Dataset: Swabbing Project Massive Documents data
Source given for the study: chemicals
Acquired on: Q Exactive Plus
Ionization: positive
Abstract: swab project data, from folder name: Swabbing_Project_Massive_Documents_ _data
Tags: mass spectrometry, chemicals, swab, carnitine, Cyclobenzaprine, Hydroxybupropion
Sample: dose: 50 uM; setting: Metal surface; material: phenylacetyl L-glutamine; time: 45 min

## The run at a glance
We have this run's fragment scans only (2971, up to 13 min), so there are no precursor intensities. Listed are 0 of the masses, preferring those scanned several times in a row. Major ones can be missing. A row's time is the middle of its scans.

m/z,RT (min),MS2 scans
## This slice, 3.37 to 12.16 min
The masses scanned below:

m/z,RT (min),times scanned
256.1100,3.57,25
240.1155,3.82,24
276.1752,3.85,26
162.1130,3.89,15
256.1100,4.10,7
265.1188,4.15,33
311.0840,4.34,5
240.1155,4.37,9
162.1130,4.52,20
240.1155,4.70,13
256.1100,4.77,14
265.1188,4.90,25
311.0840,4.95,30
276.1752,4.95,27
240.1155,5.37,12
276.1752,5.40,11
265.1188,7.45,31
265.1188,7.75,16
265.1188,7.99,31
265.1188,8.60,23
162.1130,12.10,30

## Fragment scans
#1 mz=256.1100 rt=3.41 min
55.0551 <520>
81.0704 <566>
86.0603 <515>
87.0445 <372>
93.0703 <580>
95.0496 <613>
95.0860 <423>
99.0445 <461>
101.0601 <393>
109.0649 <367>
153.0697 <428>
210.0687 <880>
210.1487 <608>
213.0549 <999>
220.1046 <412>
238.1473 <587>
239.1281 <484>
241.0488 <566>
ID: C13H19ClNO2+; most likely C13H18ClNO2 as [M+H]+. No structure assigned. This scan alone may not settle the call. Confidence 0.74.
Chance of each structure for C13H18ClNO2 [M+H]+:
- hydroxybupropion, CC(NC(C)(C)CO)C(=O)c1cccc(Cl)c1: 10%
- Radafaxine, CC1NC(C)(C)COC1(O)c1cccc(Cl)c1: 9%
- something else: 81%
Peak assignments:
- m/z 213.0549 C10H12ClNO2+•
- m/z 210.0687 C11H13ClNO+ (loss of C2H6O)
- m/z 109.0649 C7H9O+
- m/z 101.0601 C5H9O2+
- m/z 99.0445 C5H7O2+
- m/z 95.0860 C7H11+
- m/z 95.0496 C6H7O+
- m/z 93.0703 C7H9+
- m/z 87.0445 C4H7O2+
- m/z 86.0603 C4H8NO+
- m/z 81.0704 C6H9+
- m/z 55.0551 C4H7+

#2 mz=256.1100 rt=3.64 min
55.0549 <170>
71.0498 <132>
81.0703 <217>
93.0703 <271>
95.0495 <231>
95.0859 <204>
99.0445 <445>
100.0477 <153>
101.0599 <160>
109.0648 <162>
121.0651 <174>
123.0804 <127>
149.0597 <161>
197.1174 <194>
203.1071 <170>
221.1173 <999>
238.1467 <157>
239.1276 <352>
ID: Small ions: 95.0859 C7H11+, 93.0703 C7H9+, 81.0703 C6H9+, 71.0498 C4H7O+, 55.0549 C4H7+. No formula scored well. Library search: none.

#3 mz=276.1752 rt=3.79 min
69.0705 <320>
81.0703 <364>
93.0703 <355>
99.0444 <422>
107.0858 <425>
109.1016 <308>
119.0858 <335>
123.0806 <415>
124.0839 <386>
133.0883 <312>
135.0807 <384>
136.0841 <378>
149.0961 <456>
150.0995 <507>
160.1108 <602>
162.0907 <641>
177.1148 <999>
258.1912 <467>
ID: Tentative composition C20H22N+. This spectrum alone may not be enough to confirm it.

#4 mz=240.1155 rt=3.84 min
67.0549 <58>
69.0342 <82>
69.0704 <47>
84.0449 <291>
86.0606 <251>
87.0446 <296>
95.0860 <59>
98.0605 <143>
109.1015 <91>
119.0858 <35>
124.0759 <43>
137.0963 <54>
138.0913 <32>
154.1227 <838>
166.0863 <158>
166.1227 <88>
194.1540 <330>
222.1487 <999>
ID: Small ions: 109.1015 C8H13+, 95.0860 C7H11+, 86.0606 C4H8NO+, 84.0449 C4H6NO+, 69.0342 C4H5O+, 67.0549 C5H7+. Possible markers: 84.0449 (glutamate or glutamine fragment). No formula scored well. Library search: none.

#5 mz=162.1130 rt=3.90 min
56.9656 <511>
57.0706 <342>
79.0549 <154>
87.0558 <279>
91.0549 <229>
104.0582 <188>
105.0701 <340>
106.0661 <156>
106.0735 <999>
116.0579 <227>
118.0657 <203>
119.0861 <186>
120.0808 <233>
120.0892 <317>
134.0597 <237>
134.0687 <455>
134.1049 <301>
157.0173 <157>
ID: Tentative composition C7H16NO3+. Some main peaks are unassigned, so the spectrum may be mixed.

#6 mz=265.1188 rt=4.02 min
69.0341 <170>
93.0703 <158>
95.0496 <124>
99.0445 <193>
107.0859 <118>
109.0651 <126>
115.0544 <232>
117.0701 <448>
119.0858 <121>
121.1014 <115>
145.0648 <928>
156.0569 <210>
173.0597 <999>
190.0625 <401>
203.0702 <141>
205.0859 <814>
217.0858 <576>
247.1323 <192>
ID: Tentative composition C13H17N2O4+. Confidence 0.60.
Peak assignments:
- m/z 205.0859 C12H13O3+ (loss of CH4N2O)
- m/z 203.0702 C12H11O3+ (loss of CH6N2O)
- m/z 190.0625 C11H10O3+•
- m/z 173.0597 C11H9O2+ (loss of C2H8N2O2)
- m/z 156.0569 C11H8O+•
- m/z 145.0648 C10H9O+
- m/z 121.1014 C9H13+
- m/z 119.0858 C9H11+
- m/z 117.0701 C9H9+
- m/z 115.0544 C9H7+
- m/z 109.0651 C7H9O+
- m/z 107.0859 C8H11+
- m/z 99.0445 C5H7O2+
- m/z 95.0496 C6H7O+
- m/z 93.0703 C7H9+
- m/z 69.0341 C4H5O+

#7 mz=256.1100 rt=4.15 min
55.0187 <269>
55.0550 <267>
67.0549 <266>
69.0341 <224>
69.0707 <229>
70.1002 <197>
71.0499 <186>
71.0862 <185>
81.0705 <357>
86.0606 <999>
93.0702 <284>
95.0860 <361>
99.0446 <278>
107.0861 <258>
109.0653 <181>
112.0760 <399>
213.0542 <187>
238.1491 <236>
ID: Small ions: 107.0861 C8H11+, 95.0860 C7H11+, 93.0702 C7H9+, 86.0606 C4H8NO+, 81.0705 C6H9+, 71.0862 C5H11+, 71.0499 C4H7O+, 69.0707 C5H9+, 69.0341 C4H5O+, 67.0549 C5H7+, 55.0550 C4H7+, 55.0187 C3H3O+. Formula candidates: C13H19ClNO2+, score 0.33. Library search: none.

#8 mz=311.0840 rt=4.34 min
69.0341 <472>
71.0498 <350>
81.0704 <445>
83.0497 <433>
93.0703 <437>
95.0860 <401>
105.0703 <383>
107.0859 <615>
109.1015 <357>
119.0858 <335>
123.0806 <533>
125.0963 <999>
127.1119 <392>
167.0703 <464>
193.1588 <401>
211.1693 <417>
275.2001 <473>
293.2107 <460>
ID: Tentatively Sulfadimethoxine, COc1cc(NS(=O)(=O)c2ccc(N)cc2)nc(OC)n1 or a related isomer (C12H14N4O4S, [M+H]+). This scan alone may not settle the call. Confidence 0.50.
Chance of each structure for C12H14N4O4S [M+H]+:
- Sulfadimethoxine, COc1cc(NS(=O)(=O)c2ccc(N)cc2)nc(OC)n1: 23%
- Sulfadoxine, COc1ncnc(NS(=O)(=O)c2ccc(N)cc2)c1OC: 5%
- sulphamoprine, COc1cc(OC)nc(NS(=O)(=O)c2ccc(N)cc2)n1: 4%
- something else: 68%
Peak assignments:
- m/z 167.0703 C9H11O3+
- m/z 125.0963 C8H13O+
- m/z 123.0806 C8H11O+
- m/z 119.0858 C9H11+
- m/z 109.1015 C8H13+
- m/z 107.0859 C8H11+
- m/z 105.0703 C8H9+
- m/z 95.0860 C7H11+
- m/z 93.0703 C7H9+
- m/z 83.0497 C5H7O+
- m/z 81.0704 C6H9+
- m/z 71.0498 C4H7O+
- m/z 69.0341 C4H5O+

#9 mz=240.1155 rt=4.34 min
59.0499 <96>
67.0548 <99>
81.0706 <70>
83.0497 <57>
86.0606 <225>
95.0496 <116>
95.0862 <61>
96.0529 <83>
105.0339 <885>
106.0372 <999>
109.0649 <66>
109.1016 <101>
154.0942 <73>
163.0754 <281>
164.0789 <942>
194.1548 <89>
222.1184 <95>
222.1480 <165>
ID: Small ions: 109.1016 C8H13+, 95.0862 C7H11+, 86.0606 C4H8NO+, 83.0497 C5H7O+, 81.0706 C6H9+, 67.0548 C5H7+, 59.0499 C3H7O+. No formula scored well. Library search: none.

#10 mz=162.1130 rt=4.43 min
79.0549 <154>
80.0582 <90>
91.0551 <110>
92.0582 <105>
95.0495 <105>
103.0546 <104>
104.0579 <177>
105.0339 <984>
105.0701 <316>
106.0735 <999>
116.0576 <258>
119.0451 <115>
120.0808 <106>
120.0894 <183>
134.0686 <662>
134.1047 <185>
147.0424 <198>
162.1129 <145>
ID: Composition C7H16NO3+; not identified further. This scan alone may not settle the call. Some main peaks are unassigned, so the spectrum may be mixed.

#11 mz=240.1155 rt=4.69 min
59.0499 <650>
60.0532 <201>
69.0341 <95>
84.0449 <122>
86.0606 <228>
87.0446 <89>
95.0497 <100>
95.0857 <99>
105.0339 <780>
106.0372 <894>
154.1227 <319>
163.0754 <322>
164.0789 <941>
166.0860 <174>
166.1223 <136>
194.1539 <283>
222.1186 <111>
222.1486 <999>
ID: Small ions: 95.0857 C7H11+, 86.0606 C4H8NO+, 84.0449 C4H6NO+, 69.0341 C4H5O+, 59.0499 C3H7O+. No formula scored well. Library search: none.

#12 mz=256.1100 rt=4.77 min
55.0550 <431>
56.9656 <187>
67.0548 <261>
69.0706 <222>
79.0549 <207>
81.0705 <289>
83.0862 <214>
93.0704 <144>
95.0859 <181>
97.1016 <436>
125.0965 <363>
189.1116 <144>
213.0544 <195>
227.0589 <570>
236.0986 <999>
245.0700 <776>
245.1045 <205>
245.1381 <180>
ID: Tentative composition C13H19ClNO2+. This scan alone may not settle the call.

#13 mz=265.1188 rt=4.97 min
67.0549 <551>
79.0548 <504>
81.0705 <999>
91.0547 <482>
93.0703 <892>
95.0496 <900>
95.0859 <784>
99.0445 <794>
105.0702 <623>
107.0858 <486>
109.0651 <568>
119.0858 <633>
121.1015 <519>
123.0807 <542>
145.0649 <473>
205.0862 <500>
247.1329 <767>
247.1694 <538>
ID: [M+H]+ of C13H16N2O4, probably Phenylacetylglutamine, NC(=O)CCC(NC(=O)Cc1ccccc1)C(=O)O. Confidence 0.73. Class: Carboxylic acids and derivatives. This scan alone may not settle the call.
Chance of each structure for C13H16N2O4 [M+H]+:
- Phenylacetylglutamine, NC(=O)CCC(NC(=O)Cc1ccccc1)C(=O)O: 73%
- something else: 27%
Peak assignments:
- m/z 205.0862 C12H13O3+ (loss of CH4N2O)
- m/z 145.0649 C10H9O+
- m/z 123.0807 C8H11O+
- m/z 121.1015 C9H13+
- m/z 119.0858 C9H11+
- m/z 109.0651 C7H9O+
- m/z 107.0858 C8H11+
- m/z 105.0702 C8H9+
- m/z 99.0445 C5H7O2+
- m/z 95.0859 C7H11+
- m/z 95.0496 C6H7O+
- m/z 93.0703 C7H9+
- m/z 91.0547 C7H7+ benzyl/tropylium
- m/z 81.0705 C6H9+
- m/z 79.0548 C6H7+
- m/z 67.0549 C5H7+

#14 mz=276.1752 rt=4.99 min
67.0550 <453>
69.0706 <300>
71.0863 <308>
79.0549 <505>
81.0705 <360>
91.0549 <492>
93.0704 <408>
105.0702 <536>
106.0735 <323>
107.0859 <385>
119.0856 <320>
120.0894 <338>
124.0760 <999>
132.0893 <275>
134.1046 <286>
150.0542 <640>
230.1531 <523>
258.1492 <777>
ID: Tentative composition C20H22N+. This scan alone may not settle the call.

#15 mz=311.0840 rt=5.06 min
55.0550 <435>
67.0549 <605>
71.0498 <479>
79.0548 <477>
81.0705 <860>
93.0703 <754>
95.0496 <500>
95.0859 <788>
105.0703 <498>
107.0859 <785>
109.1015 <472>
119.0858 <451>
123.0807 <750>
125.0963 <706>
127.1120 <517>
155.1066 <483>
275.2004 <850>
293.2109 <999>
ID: Tentative composition C12H15N4O4S+. This scan alone may not settle the call. Confidence 0.68.
Peak assignments:
- m/z 155.1066 C9H15O2+
- m/z 125.0963 C8H13O+
- m/z 123.0807 C8H11O+
- m/z 119.0858 C9H11+
- m/z 109.1015 C8H13+
- m/z 107.0859 C8H11+
- m/z 105.0703 C8H9+
- m/z 95.0859 C7H11+
- m/z 95.0496 C6H7O+
- m/z 93.0703 C7H9+
- m/z 81.0705 C6H9+
- m/z 79.0548 C6H7+
- m/z 71.0498 C4H7O+
- m/z 67.0549 C5H7+
- m/z 55.0550 C4H7+

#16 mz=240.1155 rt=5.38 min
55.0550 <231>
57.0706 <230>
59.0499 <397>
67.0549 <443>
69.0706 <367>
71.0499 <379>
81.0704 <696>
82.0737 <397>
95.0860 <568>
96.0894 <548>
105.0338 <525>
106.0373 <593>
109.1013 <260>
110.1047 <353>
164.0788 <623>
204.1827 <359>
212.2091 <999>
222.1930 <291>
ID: Tentative composition C13H19ClNO+. This scan alone may not settle the call.

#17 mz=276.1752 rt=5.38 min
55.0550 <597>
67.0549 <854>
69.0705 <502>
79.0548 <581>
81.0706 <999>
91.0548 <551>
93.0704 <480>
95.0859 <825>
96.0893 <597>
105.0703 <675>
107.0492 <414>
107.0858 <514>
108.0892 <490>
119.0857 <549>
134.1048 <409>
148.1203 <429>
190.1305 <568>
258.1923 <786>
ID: Tentative composition C20H22N+. This scan alone may not settle the call.

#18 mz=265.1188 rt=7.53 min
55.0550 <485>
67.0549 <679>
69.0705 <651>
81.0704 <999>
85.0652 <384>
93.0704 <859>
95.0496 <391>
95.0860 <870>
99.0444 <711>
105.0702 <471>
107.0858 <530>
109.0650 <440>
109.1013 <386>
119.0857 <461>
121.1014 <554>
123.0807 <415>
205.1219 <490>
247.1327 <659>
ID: Composition C13H17N2O4+; not identified further. Confidence 0.95.
Peak assignments:
- m/z 123.0807 C8H11O+
- m/z 121.1014 C9H13+
- m/z 119.0857 C9H11+
- m/z 109.1013 C8H13+
- m/z 109.0650 C7H9O+
- m/z 107.0858 C8H11+
- m/z 105.0702 C8H9+
- m/z 99.0444 C5H7O2+
- m/z 95.0860 C7H11+
- m/z 95.0496 C6H7O+
- m/z 93.0704 C7H9+
- m/z 85.0652 C5H9O+
- m/z 81.0704 C6H9+
- m/z 69.0705 C5H9+
- m/z 67.0549 C5H7+
- m/z 55.0550 C4H7+

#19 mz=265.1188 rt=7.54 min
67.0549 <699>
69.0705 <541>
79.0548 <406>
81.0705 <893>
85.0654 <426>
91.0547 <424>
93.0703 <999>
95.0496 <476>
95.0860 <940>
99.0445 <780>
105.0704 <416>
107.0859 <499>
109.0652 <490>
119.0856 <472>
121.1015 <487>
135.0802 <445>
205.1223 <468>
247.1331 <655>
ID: Composition C13H17N2O4+; not identified further. Confidence 0.95.
Peak assignments:
- m/z 135.0802 C9H11O+
- m/z 121.1015 C9H13+
- m/z 119.0856 C9H11+
- m/z 109.0652 C7H9O+
- m/z 107.0859 C8H11+
- m/z 105.0704 C8H9+
- m/z 99.0445 C5H7O2+
- m/z 95.0860 C7H11+
- m/z 95.0496 C6H7O+
- m/z 93.0703 C7H9+
- m/z 91.0547 C7H7+
- m/z 85.0654 C5H9O+
- m/z 81.0705 C6H9+
- m/z 79.0548 C6H7+
- m/z 69.0705 C5H9+
- m/z 67.0549 C5H7+

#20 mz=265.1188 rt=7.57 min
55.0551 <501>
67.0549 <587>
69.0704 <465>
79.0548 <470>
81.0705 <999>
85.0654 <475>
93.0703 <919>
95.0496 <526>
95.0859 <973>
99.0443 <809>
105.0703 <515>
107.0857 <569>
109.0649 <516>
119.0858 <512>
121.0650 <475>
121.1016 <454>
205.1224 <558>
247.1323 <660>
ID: Composition C13H17N2O4+; not identified further. Confidence 0.95.
Peak assignments:
- m/z 121.1016 C9H13+
- m/z 121.0650 C8H9O+
- m/z 119.0858 C9H11+
- m/z 109.0649 C7H9O+
- m/z 107.0857 C8H11+
- m/z 105.0703 C8H9+
- m/z 99.0443 C5H7O2+
- m/z 95.0859 C7H11+
- m/z 95.0496 C6H7O+
- m/z 93.0703 C7H9+
- m/z 85.0654 C5H9O+
- m/z 81.0705 C6H9+
- m/z 79.0548 C6H7+
- m/z 69.0704 C5H9+
- m/z 67.0549 C5H7+
- m/z 55.0551 C4H7+

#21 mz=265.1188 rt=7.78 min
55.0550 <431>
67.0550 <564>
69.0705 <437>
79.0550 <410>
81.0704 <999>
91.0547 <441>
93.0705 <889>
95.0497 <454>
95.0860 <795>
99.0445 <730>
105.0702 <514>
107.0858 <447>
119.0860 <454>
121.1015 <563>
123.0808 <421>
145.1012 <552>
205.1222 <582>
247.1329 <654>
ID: Composition C13H17N2O4+; not identified further. Confidence 0.95.
Peak assignments:
- m/z 145.1012 C11H13+
- m/z 123.0808 C8H11O+
- m/z 121.1015 C9H13+
- m/z 119.0860 C9H11+
- m/z 107.0858 C8H11+
- m/z 105.0702 C8H9+
- m/z 99.0445 C5H7O2+
- m/z 95.0860 C7H11+
- m/z 95.0497 C6H7O+
- m/z 93.0705 C7H9+
- m/z 91.0547 C7H7+
- m/z 81.0704 C6H9+
- m/z 79.0550 C6H7+
- m/z 69.0705 C5H9+
- m/z 67.0550 C5H7+
- m/z 55.0550 C4H7+

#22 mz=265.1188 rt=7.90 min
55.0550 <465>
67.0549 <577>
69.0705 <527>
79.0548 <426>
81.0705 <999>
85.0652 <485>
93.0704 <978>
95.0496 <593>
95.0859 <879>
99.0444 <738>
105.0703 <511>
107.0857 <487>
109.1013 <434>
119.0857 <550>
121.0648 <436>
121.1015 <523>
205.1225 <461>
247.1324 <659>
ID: Composition C13H17N2O4+; not identified further. Confidence 0.95.
Peak assignments:
- m/z 121.1015 C9H13+
- m/z 121.0648 C8H9O+
- m/z 119.0857 C9H11+
- m/z 109.1013 C8H13+
- m/z 107.0857 C8H11+
- m/z 105.0703 C8H9+
- m/z 99.0444 C5H7O2+
- m/z 95.0859 C7H11+
- m/z 95.0496 C6H7O+
- m/z 93.0704 C7H9+
- m/z 85.0652 C5H9O+
- m/z 81.0705 C6H9+
- m/z 79.0548 C6H7+
- m/z 69.0705 C5H9+
- m/z 67.0549 C5H7+
- m/z 55.0550 C4H7+

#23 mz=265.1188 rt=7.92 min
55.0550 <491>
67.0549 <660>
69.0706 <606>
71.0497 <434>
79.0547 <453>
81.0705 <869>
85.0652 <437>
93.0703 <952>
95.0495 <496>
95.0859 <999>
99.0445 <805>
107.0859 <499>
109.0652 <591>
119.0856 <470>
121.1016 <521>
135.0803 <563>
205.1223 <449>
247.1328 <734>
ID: Composition C13H17N2O4+; not identified further. Confidence 0.95.
Peak assignments:
- m/z 135.0803 C9H11O+
- m/z 121.1016 C9H13+
- m/z 119.0856 C9H11+
- m/z 109.0652 C7H9O+
- m/z 107.0859 C8H11+
- m/z 99.0445 C5H7O2+
- m/z 95.0859 C7H11+
- m/z 95.0495 C6H7O+
- m/z 93.0703 C7H9+
- m/z 85.0652 C5H9O+
- m/z 81.0705 C6H9+
- m/z 79.0547 C6H7+
- m/z 71.0497 C4H7O+
- m/z 69.0706 C5H9+
- m/z 67.0549 C5H7+
- m/z 55.0550 C4H7+

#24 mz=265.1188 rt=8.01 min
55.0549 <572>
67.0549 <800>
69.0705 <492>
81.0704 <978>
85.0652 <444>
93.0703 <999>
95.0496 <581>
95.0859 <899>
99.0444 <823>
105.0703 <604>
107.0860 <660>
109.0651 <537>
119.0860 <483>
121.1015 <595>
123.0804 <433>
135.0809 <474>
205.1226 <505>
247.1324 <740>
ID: Composition C13H17N2O4+; not identified further. Confidence 0.95.
Peak assignments:
- m/z 135.0809 C9H11O+
- m/z 123.0804 C8H11O+
- m/z 121.1015 C9H13+
- m/z 119.0860 C9H11+
- m/z 109.0651 C7H9O+
- m/z 107.0860 C8H11+
- m/z 105.0703 C8H9+
- m/z 99.0444 C5H7O2+
- m/z 95.0859 C7H11+
- m/z 95.0496 C6H7O+
- m/z 93.0703 C7H9+
- m/z 85.0652 C5H9O+
- m/z 81.0704 C6H9+
- m/z 69.0705 C5H9+
- m/z 67.0549 C5H7+
- m/z 55.0549 C4H7+

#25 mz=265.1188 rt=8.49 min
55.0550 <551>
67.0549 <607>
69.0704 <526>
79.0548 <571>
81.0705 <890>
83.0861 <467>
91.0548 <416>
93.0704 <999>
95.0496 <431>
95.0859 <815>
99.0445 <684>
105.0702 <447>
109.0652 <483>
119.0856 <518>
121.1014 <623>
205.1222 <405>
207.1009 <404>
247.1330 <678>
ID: Composition C13H17N2O4+; not identified further. Confidence 0.95.
Peak assignments:
- m/z 207.1009 C12H15O3+ (loss of CH2N2O)
- m/z 121.1014 C9H13+
- m/z 119.0856 C9H11+
- m/z 109.0652 C7H9O+
- m/z 105.0702 C8H9+
- m/z 99.0445 C5H7O2+
- m/z 95.0859 C7H11+
- m/z 95.0496 C6H7O+
- m/z 93.0704 C7H9+
- m/z 91.0548 C7H7+
- m/z 83.0861 C6H11+
- m/z 81.0705 C6H9+
- m/z 79.0548 C6H7+
- m/z 69.0704 C5H9+
- m/z 67.0549 C5H7+
- m/z 55.0550 C4H7+

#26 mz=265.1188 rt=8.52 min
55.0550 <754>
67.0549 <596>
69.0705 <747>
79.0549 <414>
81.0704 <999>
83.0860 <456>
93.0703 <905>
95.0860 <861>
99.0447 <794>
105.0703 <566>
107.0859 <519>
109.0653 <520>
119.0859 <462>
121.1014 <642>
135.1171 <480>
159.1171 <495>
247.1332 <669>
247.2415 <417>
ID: Composition C13H17N2O4+; not identified further. Confidence 0.95.
Peak assignments:
- m/z 159.1171 C12H15+
- m/z 135.1171 C10H15+
- m/z 121.1014 C9H13+
- m/z 119.0859 C9H11+
- m/z 109.0653 C7H9O+
- m/z 107.0859 C8H11+
- m/z 105.0703 C8H9+
- m/z 99.0447 C5H7O2+
- m/z 95.0860 C7H11+
- m/z 93.0703 C7H9+
- m/z 83.0860 C6H11+
- m/z 81.0704 C6H9+
- m/z 79.0549 C6H7+
- m/z 69.0705 C5H9+
- m/z 67.0549 C5H7+
- m/z 55.0550 C4H7+

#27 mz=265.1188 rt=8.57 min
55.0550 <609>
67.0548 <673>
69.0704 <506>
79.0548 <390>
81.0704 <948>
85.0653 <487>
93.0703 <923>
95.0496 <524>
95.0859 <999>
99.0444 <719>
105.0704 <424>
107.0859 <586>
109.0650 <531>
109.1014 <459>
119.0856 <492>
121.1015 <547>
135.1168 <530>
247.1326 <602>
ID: Composition C13H17N2O4+; not identified further. Confidence 0.95.
Peak assignments:
- m/z 135.1168 C10H15+
- m/z 121.1015 C9H13+
- m/z 119.0856 C9H11+
- m/z 109.1014 C8H13+
- m/z 109.0650 C7H9O+
- m/z 107.0859 C8H11+
- m/z 105.0704 C8H9+
- m/z 99.0444 C5H7O2+
- m/z 95.0859 C7H11+
- m/z 95.0496 C6H7O+
- m/z 93.0703 C7H9+
- m/z 85.0653 C5H9O+
- m/z 81.0704 C6H9+
- m/z 79.0548 C6H7+
- m/z 69.0704 C5H9+
- m/z 67.0548 C5H7+
- m/z 55.0550 C4H7+

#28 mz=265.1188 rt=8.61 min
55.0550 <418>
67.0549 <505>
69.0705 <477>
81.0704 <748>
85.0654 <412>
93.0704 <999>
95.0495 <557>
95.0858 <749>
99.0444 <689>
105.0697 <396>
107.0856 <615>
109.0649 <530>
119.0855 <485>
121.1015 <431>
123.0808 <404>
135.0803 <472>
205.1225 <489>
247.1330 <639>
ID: Composition C13H17N2O4+; not identified further. Confidence 0.95.
Peak assignments:
- m/z 135.0803 C9H11O+
- m/z 123.0808 C8H11O+
- m/z 121.1015 C9H13+
- m/z 119.0855 C9H11+
- m/z 109.0649 C7H9O+
- m/z 107.0856 C8H11+
- m/z 105.0697 C8H9+
- m/z 99.0444 C5H7O2+
- m/z 95.0858 C7H11+
- m/z 95.0495 C6H7O+
- m/z 93.0704 C7H9+
- m/z 85.0654 C5H9O+
- m/z 81.0704 C6H9+
- m/z 69.0705 C5H9+
- m/z 67.0549 C5H7+
- m/z 55.0550 C4H7+

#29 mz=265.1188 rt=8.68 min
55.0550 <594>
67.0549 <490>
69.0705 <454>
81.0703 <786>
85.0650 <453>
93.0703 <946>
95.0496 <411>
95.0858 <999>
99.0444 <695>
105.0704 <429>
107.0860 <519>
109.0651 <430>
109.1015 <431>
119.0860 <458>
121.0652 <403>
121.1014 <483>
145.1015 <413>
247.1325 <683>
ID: Composition C13H17N2O4+; not identified further. Confidence 0.95.
Peak assignments:
- m/z 145.1015 C11H13+
- m/z 121.1014 C9H13+
- m/z 121.0652 C8H9O+
- m/z 119.0860 C9H11+
- m/z 109.1015 C8H13+
- m/z 109.0651 C7H9O+
- m/z 107.0860 C8H11+
- m/z 105.0704 C8H9+
- m/z 99.0444 C5H7O2+
- m/z 95.0858 C7H11+
- m/z 95.0496 C6H7O+
- m/z 93.0703 C7H9+
- m/z 85.0650 C5H9O+
- m/z 81.0703 C6H9+
- m/z 69.0705 C5H9+
- m/z 67.0549 C5H7+
- m/z 55.0550 C4H7+

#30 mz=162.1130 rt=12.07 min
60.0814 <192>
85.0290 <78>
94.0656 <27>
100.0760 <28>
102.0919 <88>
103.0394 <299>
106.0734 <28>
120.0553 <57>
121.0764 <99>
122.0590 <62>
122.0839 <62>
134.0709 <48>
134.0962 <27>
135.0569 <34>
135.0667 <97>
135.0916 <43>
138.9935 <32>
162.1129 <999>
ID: Composition C7H16NO3+; not identified further. Confidence 0.99.
Peak assignments:
- m/z 162.1129 C7H16NO3+ precursor
- m/z 103.0394 C4H7O3+ (loss of C3H9N)
- m/z 102.0919 C5H12NO+ (loss of C2H4O2)
- m/z 100.0760 C5H10NO+ (loss of C2H6O2)
- m/z 94.0656 C6H8N+
- m/z 85.0290 C4H5O2+
- m/z 60.0814 C3H10N+

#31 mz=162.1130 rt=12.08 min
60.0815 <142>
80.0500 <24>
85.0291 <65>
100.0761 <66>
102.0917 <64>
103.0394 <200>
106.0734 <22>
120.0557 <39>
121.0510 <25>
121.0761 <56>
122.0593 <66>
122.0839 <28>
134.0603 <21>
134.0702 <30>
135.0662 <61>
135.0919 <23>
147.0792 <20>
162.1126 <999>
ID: Composition C7H16NO3+; not identified further. Confidence 0.99.
Peak assignments:
- m/z 162.1126 C7H16NO3+ precursor
- m/z 103.0394 C4H7O3+ (loss of C3H9N)
- m/z 102.0917 C5H12NO+ (loss of C2H4O2)
- m/z 100.0761 C5H10NO+ (loss of C2H6O2)
- m/z 85.0291 C4H5O2+
- m/z 80.0500 C5H6N+
- m/z 60.0815 C3H10N+

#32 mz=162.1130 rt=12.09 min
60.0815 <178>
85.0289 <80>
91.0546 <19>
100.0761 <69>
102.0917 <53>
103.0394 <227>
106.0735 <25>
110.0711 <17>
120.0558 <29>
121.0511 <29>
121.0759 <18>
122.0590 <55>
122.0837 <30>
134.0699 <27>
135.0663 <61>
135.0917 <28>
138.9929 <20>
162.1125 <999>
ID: Composition C7H16NO3+; not identified further. Confidence 1.00.
Peak assignments:
- m/z 162.1125 C7H16NO3+ precursor
- m/z 103.0394 C4H7O3+ (loss of C3H9N)
- m/z 102.0917 C5H12NO+ (loss of C2H4O2)
- m/z 100.0761 C5H10NO+ (loss of C2H6O2)
- m/z 91.0546 C7H7+
- m/z 85.0289 C4H5O2+
- m/z 60.0815 C3H10N+

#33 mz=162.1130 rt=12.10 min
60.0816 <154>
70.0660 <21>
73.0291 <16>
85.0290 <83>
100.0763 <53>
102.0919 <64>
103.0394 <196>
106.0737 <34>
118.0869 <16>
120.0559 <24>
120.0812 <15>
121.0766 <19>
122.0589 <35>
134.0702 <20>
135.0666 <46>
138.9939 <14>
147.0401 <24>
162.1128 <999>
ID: Composition C7H16NO3+; not identified further. Confidence 1.00.
Peak assignments:
- m/z 162.1128 C7H16NO3+ precursor
- m/z 118.0869 C5H12NO2+ (loss of C2H4O)
- m/z 103.0394 C4H7O3+ (loss of C3H9N)
- m/z 102.0919 C5H12NO+ (loss of C2H4O2)
- m/z 100.0763 C5H10NO+ (loss of C2H6O2)
- m/z 85.0290 C4H5O2+
- m/z 73.0291 C3H5O2+ (loss of C4H11NO)
- m/z 70.0660 C4H8N+ (loss of C3H8O3)
- m/z 60.0816 C3H10N+

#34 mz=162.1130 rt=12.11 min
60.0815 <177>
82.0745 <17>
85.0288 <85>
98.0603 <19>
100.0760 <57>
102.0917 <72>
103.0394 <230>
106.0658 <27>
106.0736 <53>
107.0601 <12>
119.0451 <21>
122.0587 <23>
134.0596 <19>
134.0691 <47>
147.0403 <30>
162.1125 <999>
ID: Composition C7H16NO3+; not identified further. Confidence 1.00.
Peak assignments:
- m/z 162.1125 C7H16NO3+ precursor
- m/z 103.0394 C4H7O3+ (loss of C3H9N)
- m/z 102.0917 C5H12NO+ (loss of C2H4O2)
- m/z 100.0760 C5H10NO+ (loss of C2H6O2)
- m/z 98.0603 C5H8NO+
- m/z 85.0288 C4H5O2+
- m/z 60.0815 C3H10N+

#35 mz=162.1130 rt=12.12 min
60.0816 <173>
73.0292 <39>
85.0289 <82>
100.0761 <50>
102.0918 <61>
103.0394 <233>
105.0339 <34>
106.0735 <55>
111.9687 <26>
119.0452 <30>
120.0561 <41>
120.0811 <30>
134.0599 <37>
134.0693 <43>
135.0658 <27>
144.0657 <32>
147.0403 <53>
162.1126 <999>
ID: Composition C7H16NO3+; not identified further. Confidence 0.99.
Peak assignments:
- m/z 162.1126 C7H16NO3+ precursor
- m/z 103.0394 C4H7O3+ (loss of C3H9N)
- m/z 102.0918 C5H12NO+ (loss of C2H4O2)
- m/z 100.0761 C5H10NO+ (loss of C2H6O2)
- m/z 85.0289 C4H5O2+
- m/z 73.0292 C3H5O2+ (loss of C4H11NO)
- m/z 60.0816 C3H10N+

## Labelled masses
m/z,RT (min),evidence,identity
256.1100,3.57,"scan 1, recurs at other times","probably C13H18ClNO2 [M+H]+ (perhaps background, or a peak's tail)"
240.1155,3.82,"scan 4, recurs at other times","not assigned (perhaps background, or a peak's tail)"
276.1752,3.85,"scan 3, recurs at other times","tentatively C20H22N+ (perhaps background, or a peak's tail)"
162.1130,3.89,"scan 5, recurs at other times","tentatively C7H16NO3+ (the spectrum may be mixed) (perhaps background, or a peak's tail)"
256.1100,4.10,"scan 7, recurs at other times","not assigned (perhaps background, or a peak's tail)"
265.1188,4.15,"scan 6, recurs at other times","tentatively C13H17N2O4+ (perhaps background, or a peak's tail)"
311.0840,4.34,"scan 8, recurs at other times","tentatively Sulfadimethoxine or an isomer, C12H14N4O4S [M+H]+, often an added standard (perhaps background, or a peak's tail)"
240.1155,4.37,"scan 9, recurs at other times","not assigned (perhaps background, or a peak's tail)"
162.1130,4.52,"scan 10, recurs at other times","probably C7H16NO3+ (the spectrum may be mixed) (perhaps background, or a peak's tail)"
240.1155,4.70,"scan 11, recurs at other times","not assigned (perhaps background, or a peak's tail)"
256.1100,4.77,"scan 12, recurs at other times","tentatively C13H19ClNO2+ (perhaps background, or a peak's tail)"
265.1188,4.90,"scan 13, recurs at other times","likely Phenylacetylglutamine, C13H16N2O4 [M+H]+ (perhaps background, or a peak's tail)"
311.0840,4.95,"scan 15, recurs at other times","tentatively C12H15N4O4S+ (perhaps background, or a peak's tail)"
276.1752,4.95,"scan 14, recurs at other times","tentatively C20H22N+ (perhaps background, or a peak's tail)"
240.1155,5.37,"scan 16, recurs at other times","tentatively C13H19ClNO+ (perhaps background, or a peak's tail)"
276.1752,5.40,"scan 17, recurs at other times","tentatively C20H22N+ (perhaps background, or a peak's tail)"
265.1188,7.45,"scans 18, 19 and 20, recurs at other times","C13H17N2O4+ (perhaps background, or a peak's tail)"
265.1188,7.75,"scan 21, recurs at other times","C13H17N2O4+ (perhaps background, or a peak's tail)"
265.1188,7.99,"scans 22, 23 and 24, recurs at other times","C13H17N2O4+ (perhaps background, or a peak's tail)"
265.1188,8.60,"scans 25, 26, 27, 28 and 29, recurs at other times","C13H17N2O4+ (perhaps background, or a peak's tail)"
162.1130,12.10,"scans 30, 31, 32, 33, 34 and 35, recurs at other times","C7H16NO3+ (perhaps background, or a peak's tail)"